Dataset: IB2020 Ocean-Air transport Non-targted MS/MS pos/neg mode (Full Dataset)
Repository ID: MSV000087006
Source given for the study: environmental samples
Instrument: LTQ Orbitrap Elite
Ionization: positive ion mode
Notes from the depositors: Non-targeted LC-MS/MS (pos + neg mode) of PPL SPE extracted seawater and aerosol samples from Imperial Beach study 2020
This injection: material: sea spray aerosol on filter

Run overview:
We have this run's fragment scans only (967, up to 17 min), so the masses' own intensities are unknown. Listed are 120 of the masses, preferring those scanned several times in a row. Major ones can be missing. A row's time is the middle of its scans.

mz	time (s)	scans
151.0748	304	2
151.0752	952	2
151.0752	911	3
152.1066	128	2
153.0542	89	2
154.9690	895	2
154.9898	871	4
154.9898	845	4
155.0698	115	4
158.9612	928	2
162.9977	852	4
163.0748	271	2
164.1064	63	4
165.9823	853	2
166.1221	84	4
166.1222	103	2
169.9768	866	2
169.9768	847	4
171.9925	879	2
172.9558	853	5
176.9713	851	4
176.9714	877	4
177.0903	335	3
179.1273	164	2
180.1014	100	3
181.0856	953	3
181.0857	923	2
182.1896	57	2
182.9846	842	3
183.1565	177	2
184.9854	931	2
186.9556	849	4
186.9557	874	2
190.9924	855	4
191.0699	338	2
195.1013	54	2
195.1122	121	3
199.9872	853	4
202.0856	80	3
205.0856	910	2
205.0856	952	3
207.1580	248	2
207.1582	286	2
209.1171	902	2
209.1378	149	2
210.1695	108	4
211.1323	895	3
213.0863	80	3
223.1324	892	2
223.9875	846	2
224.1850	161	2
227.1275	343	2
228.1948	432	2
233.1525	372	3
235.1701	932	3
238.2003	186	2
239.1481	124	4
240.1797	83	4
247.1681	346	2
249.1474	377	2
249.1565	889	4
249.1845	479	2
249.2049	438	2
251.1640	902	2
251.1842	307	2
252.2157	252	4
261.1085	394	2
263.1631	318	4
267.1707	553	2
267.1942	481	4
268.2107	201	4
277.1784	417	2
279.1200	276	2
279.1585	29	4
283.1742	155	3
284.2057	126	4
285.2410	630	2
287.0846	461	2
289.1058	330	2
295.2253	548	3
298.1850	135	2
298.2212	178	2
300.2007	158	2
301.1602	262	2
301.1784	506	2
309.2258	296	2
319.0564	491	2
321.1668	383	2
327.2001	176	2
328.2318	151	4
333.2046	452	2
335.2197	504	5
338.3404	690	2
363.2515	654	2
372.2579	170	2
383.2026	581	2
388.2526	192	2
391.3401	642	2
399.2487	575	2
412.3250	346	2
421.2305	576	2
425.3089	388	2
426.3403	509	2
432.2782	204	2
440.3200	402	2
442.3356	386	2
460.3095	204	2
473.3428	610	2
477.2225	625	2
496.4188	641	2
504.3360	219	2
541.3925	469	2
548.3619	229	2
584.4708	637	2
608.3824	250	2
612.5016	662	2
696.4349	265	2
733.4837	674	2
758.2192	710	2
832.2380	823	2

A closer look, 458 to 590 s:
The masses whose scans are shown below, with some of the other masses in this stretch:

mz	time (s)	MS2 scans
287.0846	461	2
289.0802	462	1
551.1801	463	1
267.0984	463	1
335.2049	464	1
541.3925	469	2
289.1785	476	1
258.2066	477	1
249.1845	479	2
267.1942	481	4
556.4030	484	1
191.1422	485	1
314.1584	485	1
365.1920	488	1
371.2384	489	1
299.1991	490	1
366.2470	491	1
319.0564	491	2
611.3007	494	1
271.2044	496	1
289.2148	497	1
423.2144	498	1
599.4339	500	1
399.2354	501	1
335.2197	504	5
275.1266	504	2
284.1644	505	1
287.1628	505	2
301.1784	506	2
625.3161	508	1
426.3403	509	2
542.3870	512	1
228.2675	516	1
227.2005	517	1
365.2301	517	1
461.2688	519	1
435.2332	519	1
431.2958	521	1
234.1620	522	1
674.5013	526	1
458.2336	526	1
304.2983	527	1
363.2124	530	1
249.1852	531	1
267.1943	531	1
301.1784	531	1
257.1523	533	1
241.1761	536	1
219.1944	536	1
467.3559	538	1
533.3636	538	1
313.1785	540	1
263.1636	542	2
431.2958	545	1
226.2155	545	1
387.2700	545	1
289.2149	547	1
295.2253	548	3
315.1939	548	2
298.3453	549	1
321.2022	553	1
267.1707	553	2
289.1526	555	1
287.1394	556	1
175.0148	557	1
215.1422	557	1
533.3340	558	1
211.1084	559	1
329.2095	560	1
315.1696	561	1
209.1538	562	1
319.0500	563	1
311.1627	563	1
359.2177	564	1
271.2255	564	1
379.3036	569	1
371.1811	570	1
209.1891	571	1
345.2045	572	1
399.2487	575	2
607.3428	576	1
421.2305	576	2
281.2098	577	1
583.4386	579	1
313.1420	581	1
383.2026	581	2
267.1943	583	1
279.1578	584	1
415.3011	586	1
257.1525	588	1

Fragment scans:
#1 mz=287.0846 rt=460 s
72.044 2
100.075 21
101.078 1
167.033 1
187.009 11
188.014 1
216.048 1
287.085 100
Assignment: By mass alone: 100.075 C5H10NO+, 72.044 C3H6NO+.

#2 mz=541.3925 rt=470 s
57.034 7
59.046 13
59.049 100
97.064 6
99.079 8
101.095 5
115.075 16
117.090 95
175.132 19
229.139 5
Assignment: Likely PPG (9), CC(O)COC(C)COC(C)COC(C)COC(C)COC(C)COC(C)COC(C)COC(C)CO (C27H56O10, [M+H]+).
Chance of each structure for C27H56O10 [M+H]+:
- PPG (9), CC(O)COC(C)COC(C)COC(C)COC(C)COC(C)COC(C)COC(C)COC(C)CO, p=76%
- not listed, p=24%
Fragment ions:
- 57.034 = C3H5O+
- 59.049 = C3H7O+
- 97.064 = C6H9O+
- 99.079 = C6H11O+
- 101.095 = C6H13O+
- 115.075 = C6H11O2+
- 117.090 = C6H13O2+
- 175.132 = C9H19O3+

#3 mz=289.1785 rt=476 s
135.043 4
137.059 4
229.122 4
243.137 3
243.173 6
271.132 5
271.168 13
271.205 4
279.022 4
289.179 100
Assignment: Likely formula C18H24O3 ([M+H]+, ion C18H25O3+).
Fragment ions:
- 135.043 = C8H7O2+ (loss of C10H18O)
- 137.059 = C8H9O2+ (loss of C10H16O)
- 229.122 = C15H17O2+ (loss of C3H8O)
- 243.137 = C16H19O2+ (loss of C2H6O)
- 243.173 = C17H23O+ (loss of CH2O2)
- 271.168 = C18H23O2+ (loss of H2O)
- 289.179 = C18H25O3+ (precursor)

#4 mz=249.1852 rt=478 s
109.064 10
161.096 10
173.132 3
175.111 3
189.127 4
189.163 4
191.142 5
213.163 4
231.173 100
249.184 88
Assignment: Precursor loses H2O to 231.173. By mass alone: 109.064 C7H9O+.

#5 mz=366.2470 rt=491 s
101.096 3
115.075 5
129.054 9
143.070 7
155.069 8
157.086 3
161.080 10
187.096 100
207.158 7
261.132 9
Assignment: Likely formula C17H32O7 ([M+NH4]+, ion C17H36NO7+).
Chance of each structure for C17H32O7 [M+NH4]+:
- CCCCOCCOCCOCCOC(=O)CCCCC(=O)OC (in silico), p=15%
- not listed, p=85%
Fragment ions:
- 115.075 = C6H11O2+
- 129.054 = C6H9O3+
- 143.070 = C7H11O3+
- 155.069 = C8H11O3+
- 161.080 = C7H13O4+
- 187.096 = C9H15O4+
- 207.158 = C10H23O4+ (loss of C7H13NO3)

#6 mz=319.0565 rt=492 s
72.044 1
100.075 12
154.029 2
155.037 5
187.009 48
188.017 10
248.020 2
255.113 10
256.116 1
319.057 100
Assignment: Likely formula C10H20N2O2S3 ([M+Na]+, ion C10H20N2NaO2S3+).
Chance of each structure for C10H20N2O2S3 [M+Na]+:
- CCN(CC)C(=O)SSSC(=O)N(CC)CC (in silico), p=20%
- not listed, p=80%
Fragment ions:
- 100.075 = C5H10NO+
- 154.029 = C5H9NNaOS+ (loss of C5H11NOS2)
- 188.017 = C5H11NNaOS2+ (loss of C5H9NOS)
- 255.113 = C10H20N2NaO2S+ (loss of S2)
- 319.057 = C10H20N2NaO2S3+ (precursor)

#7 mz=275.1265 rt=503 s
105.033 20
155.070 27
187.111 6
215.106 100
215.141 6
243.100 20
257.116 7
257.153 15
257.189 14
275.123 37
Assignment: Ion formula C16H19O4+; adduct and structure open.
Fragment ions:
- 105.033 = C7H5O+ (loss of C9H14O3)
- 155.070 = C8H11O3+ (loss of C8H8O)
- 187.111 = C13H15O+ (loss of C3H4O3)
- 215.106 = C14H15O2+ (loss of C2H4O2)
- 243.100 = C15H15O3+ (loss of CH4O)
- 257.116 = C16H17O3+ (loss of H2O)

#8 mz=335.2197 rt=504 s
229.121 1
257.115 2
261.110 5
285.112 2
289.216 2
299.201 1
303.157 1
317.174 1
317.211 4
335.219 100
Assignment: Ion formula C20H31O4+; adduct and structure open. This scan alone may not settle the call.

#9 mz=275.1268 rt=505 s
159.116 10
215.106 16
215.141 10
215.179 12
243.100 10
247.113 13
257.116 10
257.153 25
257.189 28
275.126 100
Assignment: Likely formula C16H18O4 ([M+H]+, ion C16H19O4+).
Fragment ions:
- 159.116 = C12H15+ (loss of C4H4O4)
- 215.106 = C14H15O2+ (loss of C2H4O2)
- 243.100 = C15H15O3+ (loss of CH4O)
- 257.116 = C16H17O3+ (loss of H2O)
- 275.126 = C16H19O4+ (precursor)

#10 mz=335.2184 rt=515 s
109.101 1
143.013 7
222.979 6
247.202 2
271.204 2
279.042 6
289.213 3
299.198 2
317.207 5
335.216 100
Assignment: Ion formula probably C18H32NaO4+. This scan alone may not settle the call.

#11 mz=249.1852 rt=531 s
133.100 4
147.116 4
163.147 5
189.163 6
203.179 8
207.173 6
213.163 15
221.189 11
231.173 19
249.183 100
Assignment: Precursor loses CO to 221.189, CH2O2 to 203.179. By mass alone: 163.147 C12H19+, 147.116 C11H15+, 133.100 C10H13+.

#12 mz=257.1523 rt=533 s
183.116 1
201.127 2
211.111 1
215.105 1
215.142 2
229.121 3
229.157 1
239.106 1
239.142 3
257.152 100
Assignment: Ion formula C17H21O2+; adduct and structure open.
Fragment ions:
- 183.116 = C14H15+ (loss of C3H6O2)
- 201.127 = C14H17O+ (loss of C3H4O)
- 211.111 = C15H15O+ (loss of C2H6O)
- 215.105 = C14H15O2+ (loss of C3H6)
- 215.142 = C15H19O+ (loss of C2H2O)
- 229.121 = C15H17O2+ (loss of C2H4)
- 229.157 = C16H21O+ (loss of CO)
- 239.142 = C17H19O+ (loss of H2O)
- 257.152 = C17H21O2+ (precursor)

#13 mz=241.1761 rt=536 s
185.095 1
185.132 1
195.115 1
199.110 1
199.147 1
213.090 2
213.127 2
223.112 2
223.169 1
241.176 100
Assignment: Ion formula C12H26NaO3+; adduct and structure open. This ion alone may not settle the call.

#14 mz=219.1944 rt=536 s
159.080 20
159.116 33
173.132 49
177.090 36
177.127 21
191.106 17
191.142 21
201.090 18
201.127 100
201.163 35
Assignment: Ion formula C12H27O3+; adduct and structure open. This scan alone may not settle the call.

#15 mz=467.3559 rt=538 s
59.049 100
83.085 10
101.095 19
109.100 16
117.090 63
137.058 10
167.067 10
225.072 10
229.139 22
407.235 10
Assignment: Ion formula probably C24H51O8+. This ion alone may not settle the call.
Fragment ions:
- 59.049 = C3H7O+
- 83.085 = C6H11+
- 101.095 = C6H13O+
- 109.100 = C8H13+
- 117.090 = C6H13O2+

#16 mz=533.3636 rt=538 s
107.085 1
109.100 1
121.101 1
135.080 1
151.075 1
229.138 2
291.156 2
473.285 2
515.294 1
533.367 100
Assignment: Likely formula C26H54O9 ([M+Na]+, ion C26H54NaO9+). Likely class: Organooxygen compounds. This ion alone may not settle the call.
Fragment ions:
- 107.085 = C8H11+
- 109.100 = C8H13+
- 121.101 = C9H13+
- 135.080 = C9H11O+
- 151.075 = C9H11O2+
- 533.367 = C26H54NaO9+ (precursor)

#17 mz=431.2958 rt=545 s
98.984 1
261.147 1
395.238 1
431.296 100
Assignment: Ion formula C21H44NaO7+; adduct and structure open. This ion alone may not settle the call.

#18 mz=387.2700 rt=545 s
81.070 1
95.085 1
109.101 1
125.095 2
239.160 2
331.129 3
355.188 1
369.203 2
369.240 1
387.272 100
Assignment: By mass alone: 125.095 C8H13O+, 109.101 C8H13+, 95.085 C7H11+, 81.070 C6H9+.

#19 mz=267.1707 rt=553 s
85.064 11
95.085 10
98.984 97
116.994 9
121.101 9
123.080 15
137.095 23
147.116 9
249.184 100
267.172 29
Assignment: Ion formula probably C12H28O4P+.
Fragment ions:
- 85.064 = C5H9O+
- 95.085 = C7H11+
- 98.984 = H4O4P+ (loss of C12H24)
- 121.101 = C9H13+
- 123.080 = C8H11O+
- 137.095 = C9H13O+
- 147.116 = C11H15+
- 267.172 = C12H28O4P+ (precursor)

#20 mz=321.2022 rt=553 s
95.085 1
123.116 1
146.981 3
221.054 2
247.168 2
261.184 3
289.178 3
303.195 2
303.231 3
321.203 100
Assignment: By mass alone: 123.116 C9H15+, 95.085 C7H11+.

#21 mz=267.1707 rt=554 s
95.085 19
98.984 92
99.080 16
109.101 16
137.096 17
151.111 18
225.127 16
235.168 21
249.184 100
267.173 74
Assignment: Ion formula probably C12H28O4P+.
Fragment ions:
- 95.085 = C7H11+
- 98.984 = H4O4P+ (loss of C12H24)
- 99.080 = C6H11O+
- 109.101 = C8H13+
- 137.096 = C9H13O+
- 151.111 = C10H15O+
- 267.173 = C12H28O4P+ (precursor)

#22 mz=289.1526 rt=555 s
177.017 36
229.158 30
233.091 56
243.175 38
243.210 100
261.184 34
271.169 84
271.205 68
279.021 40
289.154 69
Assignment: Ion formula probably C12H27NaO4P+.

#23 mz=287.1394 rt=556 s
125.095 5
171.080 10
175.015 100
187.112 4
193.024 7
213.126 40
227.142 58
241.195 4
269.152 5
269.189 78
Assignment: Ion formula probably C16H24KO2+. This ion alone may not settle the call.

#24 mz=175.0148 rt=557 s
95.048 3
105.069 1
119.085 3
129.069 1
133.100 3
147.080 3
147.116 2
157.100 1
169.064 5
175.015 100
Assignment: Precursor loses HPO3 to 95.048. By mass alone: 95.048 C6H7O+.

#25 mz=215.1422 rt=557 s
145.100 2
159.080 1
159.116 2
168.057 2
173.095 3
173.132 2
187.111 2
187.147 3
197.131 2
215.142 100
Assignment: Ion formula C15H19O+; adduct and structure open.
Fragment ions:
- 145.100 = C11H13+ (loss of C4H6O)
- 159.080 = C11H11O+ (loss of C4H8)
- 159.116 = C12H15+ (loss of C3H4O)
- 173.095 = C12H13O+ (loss of C3H6)
- 173.132 = C13H17+ (loss of C2H2O)
- 187.111 = C13H15O+ (loss of C2H4)
- 187.147 = C14H19+ (loss of CO)
- 197.131 = C15H17+ (loss of H2O)
- 215.142 = C15H19O+ (precursor)

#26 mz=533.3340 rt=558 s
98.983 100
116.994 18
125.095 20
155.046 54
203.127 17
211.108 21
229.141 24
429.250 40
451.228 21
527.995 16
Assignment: Ion formula probably C24H55O8P2+.
Fragment ions:
- 98.983 = H4O4P+
- 125.095 = C8H13O+
- 155.046 = C4H12O4P+
- 203.127 = C10H19O4+
- 211.108 = C8H20O4P+
- 429.250 = C19H43O6P2+ (loss of C5H12O2)

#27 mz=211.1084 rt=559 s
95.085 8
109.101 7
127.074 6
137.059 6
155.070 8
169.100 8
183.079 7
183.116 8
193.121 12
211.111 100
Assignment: Ion formula probably C8H20O4P+. This spectrum alone may not be enough to confirm it.

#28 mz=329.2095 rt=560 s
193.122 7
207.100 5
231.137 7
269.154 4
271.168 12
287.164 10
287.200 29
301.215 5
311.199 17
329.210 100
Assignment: Likely formula C21H28O3 ([M+H]+, ion C21H29O3+).
Chance of each structure for C21H28O3 [M+H]+:
- CCCCCc1cc(O)c2c(c1)OC(C)(C)C1=C2CC(C)CC1=O, p=29%
- CCCCCc1cc(O)c2c(c1)OC(C)(C)C1=C2C(=O)C(C)CC1, p=5%
- CCCCCc1cc(O)c2c(c1)OC(C)(C)C1=C2CC(C)(C)C1=O, p=3%
- not listed, p=63%
Fragment ions:
- 193.122 = C12H17O2+ (loss of C9H12O)
- 207.100 = C12H15O3+ (loss of C9H14)
- 231.137 = C15H19O2+ (loss of C6H10O)
- 271.168 = C18H23O2+ (loss of C3H6O)
- 301.215 = C20H29O2+ (loss of CO)
- 311.199 = C21H27O2+ (loss of H2O)
- 329.210 = C21H29O3+ (precursor)

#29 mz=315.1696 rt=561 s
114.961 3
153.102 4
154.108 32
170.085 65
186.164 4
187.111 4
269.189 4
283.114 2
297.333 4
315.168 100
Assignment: By mass alone: 154.108 C6H12N5+, 153.102 C8H13N2O+.

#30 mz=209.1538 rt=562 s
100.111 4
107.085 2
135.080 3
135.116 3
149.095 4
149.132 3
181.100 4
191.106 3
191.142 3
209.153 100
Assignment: Precursor loses C2H4O2 to 149.132. By mass alone: 149.132 C11H17+, 149.095 C10H13O+, 135.116 C10H15+, 135.080 C9H11O+, 107.085 C8H11+, 100.111 C6H14N+.

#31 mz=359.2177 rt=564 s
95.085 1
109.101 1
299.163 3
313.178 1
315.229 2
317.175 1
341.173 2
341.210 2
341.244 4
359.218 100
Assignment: Ion formula probably C20H32NaO4+.

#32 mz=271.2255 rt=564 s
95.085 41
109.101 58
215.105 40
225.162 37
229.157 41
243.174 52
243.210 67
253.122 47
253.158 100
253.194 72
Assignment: Ion formula probably C16H31O3+. This scan alone may not settle the call.

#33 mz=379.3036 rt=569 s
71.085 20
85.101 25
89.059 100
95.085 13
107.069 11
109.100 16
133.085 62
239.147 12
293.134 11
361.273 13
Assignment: [M+H]+ of C20H42O6; a weak lead is 2-[2-[2-[2-(2-decoxyethoxy)ethoxy]ethoxy]ethoxy]ethanol, CCCCCCCCCCOCCOCCOCCOCCOCCO or something close to it. Likely class: Organooxygen compounds.
Fragment ions:
- 71.085 = C5H11+
- 85.101 = C6H13+
- 89.059 = C4H9O2+
- 95.085 = C7H11+
- 107.069 = C4H11O3+
- 109.100 = C8H13+
- 133.085 = C6H13O3+
- 239.147 = C10H23O6+ (loss of C10H20)

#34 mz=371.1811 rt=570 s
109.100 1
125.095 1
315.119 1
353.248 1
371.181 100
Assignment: Ion formula C20H28NaO5+; adduct and structure open.
Fragment ions:
- 109.100 = C8H13+
- 125.095 = C8H13O+
- 315.119 = C16H20NaO5+ (loss of C4H8)
- 371.181 = C20H28NaO5+ (precursor)

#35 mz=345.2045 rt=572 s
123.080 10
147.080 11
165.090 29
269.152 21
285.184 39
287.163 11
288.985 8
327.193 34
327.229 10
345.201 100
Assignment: Precursor loses C2H4O2 to 285.184. By mass alone: 165.090 C10H13O2+, 123.080 C8H11O+.

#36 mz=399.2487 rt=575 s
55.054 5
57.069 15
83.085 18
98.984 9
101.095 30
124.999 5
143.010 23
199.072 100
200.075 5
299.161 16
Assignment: [M+H]+, C18H39O7P, CCCCOCCOP(=O)(OCCOCCCC)OCCOCCCC, Tri(butoxyethyl)phosphate [level 2]. (Organic acids and derivatives > Organic phosphoric acids and derivatives).
Fragment ions:
- 57.069 = C4H9+
- 83.085 = C6H11+
- 98.984 = H4O4P+
- 101.095 = C6H13O+
- 124.999 = C2H6O4P+
- 143.010 = C2H8O5P+
- 199.072 = C6H16O5P+
- 299.161 = C12H28O6P+ (loss of C6H12O)

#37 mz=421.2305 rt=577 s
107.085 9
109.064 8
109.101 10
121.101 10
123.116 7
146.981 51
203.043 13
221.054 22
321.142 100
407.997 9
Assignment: Comes out with scan 36, and the two masses fit one molecule, C18H39O7P, as [M+H]+ there and [M+Na]+ here. Likely Tri(butoxyethyl)phosphate, CCCCOCCOP(=O)(OCCOCCCC)OCCOCCCC (C18H39O7P, [M+Na]+). Likely class: Organic phosphoric acids and derivatives.
Chance of each structure for C18H39O7P [M+Na]+:
- Tri(butoxyethyl)phosphate, CCCCOCCOP(=O)(OCCOCCCC)OCCOCCCC, p=78%
- tris[2-(2-methylpropoxy)ethyl] phosphate, CC(C)COCCOP(=O)(OCCOCC(C)C)OCCOCC(C)C, p=4%
- tris(6-hydroxyhexyl) phosphate, O=P(OCCCCCCO)(OCCCCCCO)OCCCCCCO, p=3%
- not listed, p=15%
Fragment ions:
- 107.085 = C8H11+
- 109.064 = C7H9O+
- 109.101 = C8H13+
- 121.101 = C9H13+
- 123.116 = C9H15+
- 146.981 = C2H5NaO4P+
- 203.043 = C6H13NaO4P+
- 221.054 = C6H15NaO5P+
- 321.142 = C12H27NaO6P+ (loss of C6H12O)

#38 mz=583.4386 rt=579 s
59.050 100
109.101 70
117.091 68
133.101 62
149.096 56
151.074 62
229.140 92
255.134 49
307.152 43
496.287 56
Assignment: Ion formula C30H63O10+; adduct and structure open. This scan alone may not settle the call.

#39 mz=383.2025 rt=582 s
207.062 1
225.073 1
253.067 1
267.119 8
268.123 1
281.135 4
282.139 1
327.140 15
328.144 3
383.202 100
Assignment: Likely Tributyl citrate, CCCCOC(=O)CC(O)(CC(=O)OCCCC)C(=O)OCCCC (C18H32O7, [M+Na]+). Likely class: Carboxylic acids and derivatives.
Chance of each structure for C18H32O7 [M+Na]+:
- Tributyl citrate, CCCCOC(=O)CC(O)(CC(=O)OCCCC)C(=O)OCCCC, p=86%
- tris(2-methylpropyl) 2-hydroxypropane-1,2,3-tricarboxylate, CC(C)COC(=O)CC(O)(CC(=O)OCC(C)C)C(=O)OCC(C)C, p=6%
- not listed, p=8%
Fragment ions:
- 207.062 = C9H12NaO4+ (loss of C9H20O3)
- 253.067 = C10H14NaO6+ (loss of C8H18O)
- 267.119 = C12H20NaO5+ (loss of C6H12O2)
- 281.135 = C13H22NaO5+ (loss of C5H10O2)
- 327.140 = C14H24NaO7+ (loss of C4H8)
- 383.202 = C18H32NaO7+ (precursor)

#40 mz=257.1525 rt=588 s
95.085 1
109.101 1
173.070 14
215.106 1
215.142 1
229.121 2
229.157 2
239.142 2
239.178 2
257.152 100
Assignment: Ion formula C17H21O2+; adduct and structure open.

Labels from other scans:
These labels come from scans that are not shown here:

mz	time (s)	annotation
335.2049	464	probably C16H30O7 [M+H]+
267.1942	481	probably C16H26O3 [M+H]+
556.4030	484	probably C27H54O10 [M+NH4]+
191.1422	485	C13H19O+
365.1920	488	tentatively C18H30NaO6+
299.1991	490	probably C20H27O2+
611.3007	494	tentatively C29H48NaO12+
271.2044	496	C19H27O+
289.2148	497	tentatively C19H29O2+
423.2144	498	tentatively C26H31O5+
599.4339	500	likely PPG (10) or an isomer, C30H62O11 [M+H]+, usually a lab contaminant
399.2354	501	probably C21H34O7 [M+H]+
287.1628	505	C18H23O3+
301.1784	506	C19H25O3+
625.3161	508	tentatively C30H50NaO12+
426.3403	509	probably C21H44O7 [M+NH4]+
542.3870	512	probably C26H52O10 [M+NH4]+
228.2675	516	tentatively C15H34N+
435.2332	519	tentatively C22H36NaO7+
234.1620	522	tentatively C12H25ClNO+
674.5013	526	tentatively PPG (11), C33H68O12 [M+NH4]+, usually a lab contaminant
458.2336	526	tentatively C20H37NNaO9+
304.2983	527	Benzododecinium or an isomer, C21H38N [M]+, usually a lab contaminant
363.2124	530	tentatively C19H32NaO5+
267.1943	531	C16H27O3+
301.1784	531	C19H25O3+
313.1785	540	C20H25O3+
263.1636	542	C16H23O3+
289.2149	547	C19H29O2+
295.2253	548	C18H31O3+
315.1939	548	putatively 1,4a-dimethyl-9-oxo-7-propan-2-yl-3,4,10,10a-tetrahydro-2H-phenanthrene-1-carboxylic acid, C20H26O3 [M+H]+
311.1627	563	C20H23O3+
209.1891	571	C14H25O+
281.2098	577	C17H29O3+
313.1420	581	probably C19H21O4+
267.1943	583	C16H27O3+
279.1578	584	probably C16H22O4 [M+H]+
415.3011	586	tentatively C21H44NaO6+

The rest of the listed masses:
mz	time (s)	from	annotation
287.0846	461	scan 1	no label
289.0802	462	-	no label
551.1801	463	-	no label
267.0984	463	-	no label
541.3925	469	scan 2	likely PPG (9), C27H56O10 [M+H]+, usually a lab contaminant
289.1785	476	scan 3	probably C18H24O3 [M+H]+
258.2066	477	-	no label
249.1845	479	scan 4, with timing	probably [M+H-H2O]+ of the molecule that gives 267.1942 (C16H26O3)
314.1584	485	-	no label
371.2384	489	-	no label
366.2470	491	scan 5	probably C17H32O7 [M+NH4]+
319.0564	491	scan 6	probably C10H20N2O2S3 [M+Na]+
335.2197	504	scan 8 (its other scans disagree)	probably C20H31O4+
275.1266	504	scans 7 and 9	probably C16H18O4 [M+H]+
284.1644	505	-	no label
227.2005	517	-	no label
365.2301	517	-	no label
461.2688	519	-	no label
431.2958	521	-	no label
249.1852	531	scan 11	no label
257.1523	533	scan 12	C17H21O2+
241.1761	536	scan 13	probably C12H26NaO3+
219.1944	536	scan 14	probably C12H27O3+
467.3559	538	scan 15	tentatively C24H51O8+
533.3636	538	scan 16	probably C26H54O9 [M+Na]+
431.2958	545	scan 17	probably C21H44NaO7+
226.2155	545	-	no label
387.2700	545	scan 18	no label
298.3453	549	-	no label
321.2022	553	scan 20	no label
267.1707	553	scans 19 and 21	tentatively C12H28O4P+
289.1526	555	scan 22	tentatively C12H27NaO4P+
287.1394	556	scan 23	tentatively C16H24KO2+
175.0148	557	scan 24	no label
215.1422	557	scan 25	C15H19O+
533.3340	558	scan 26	tentatively C24H55O8P2+
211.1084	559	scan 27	tentatively C8H20O4P+
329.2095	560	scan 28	probably C21H28O3 [M+H]+
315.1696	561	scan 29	no label
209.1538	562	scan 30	no label
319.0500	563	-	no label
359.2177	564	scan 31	tentatively C20H32NaO4+
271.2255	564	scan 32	tentatively C16H31O3+
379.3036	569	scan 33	tentatively 2-[2-[2-[2-(2-decoxyethoxy)ethoxy]ethoxy]ethoxy]ethanol or an isomer, C20H42O6 [M+H]+, usually a lab contaminant
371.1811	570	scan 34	C20H28NaO5+
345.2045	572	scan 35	no label
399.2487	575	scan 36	putatively Tri(butoxyethyl)phosphate, C18H39O7P [M+H]+, usually a lab contaminant
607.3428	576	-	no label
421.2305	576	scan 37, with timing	probably [M+Na]+ of the molecule that gives 399.2487 (putatively Tri(butoxyethyl)phosphate), usually a lab contaminant
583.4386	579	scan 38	probably C30H63O10+
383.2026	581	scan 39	likely Tributyl citrate, C18H32O7 [M+Na]+, usually a lab contaminant
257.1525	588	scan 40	probably C17H21O2+

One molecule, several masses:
- At 481 s, 2 masses probably come from one molecule, C16H26O3: 267.1942 [M+H]+ and 249.1845 [M+H-H2O]+.
- At 575 s, 2 masses probably come from one molecule, putatively Tri(butoxyethyl)phosphate (C18H39O7P), usually a lab contaminant: 399.2487 [M+H]+ and 421.2305 [M+Na]+.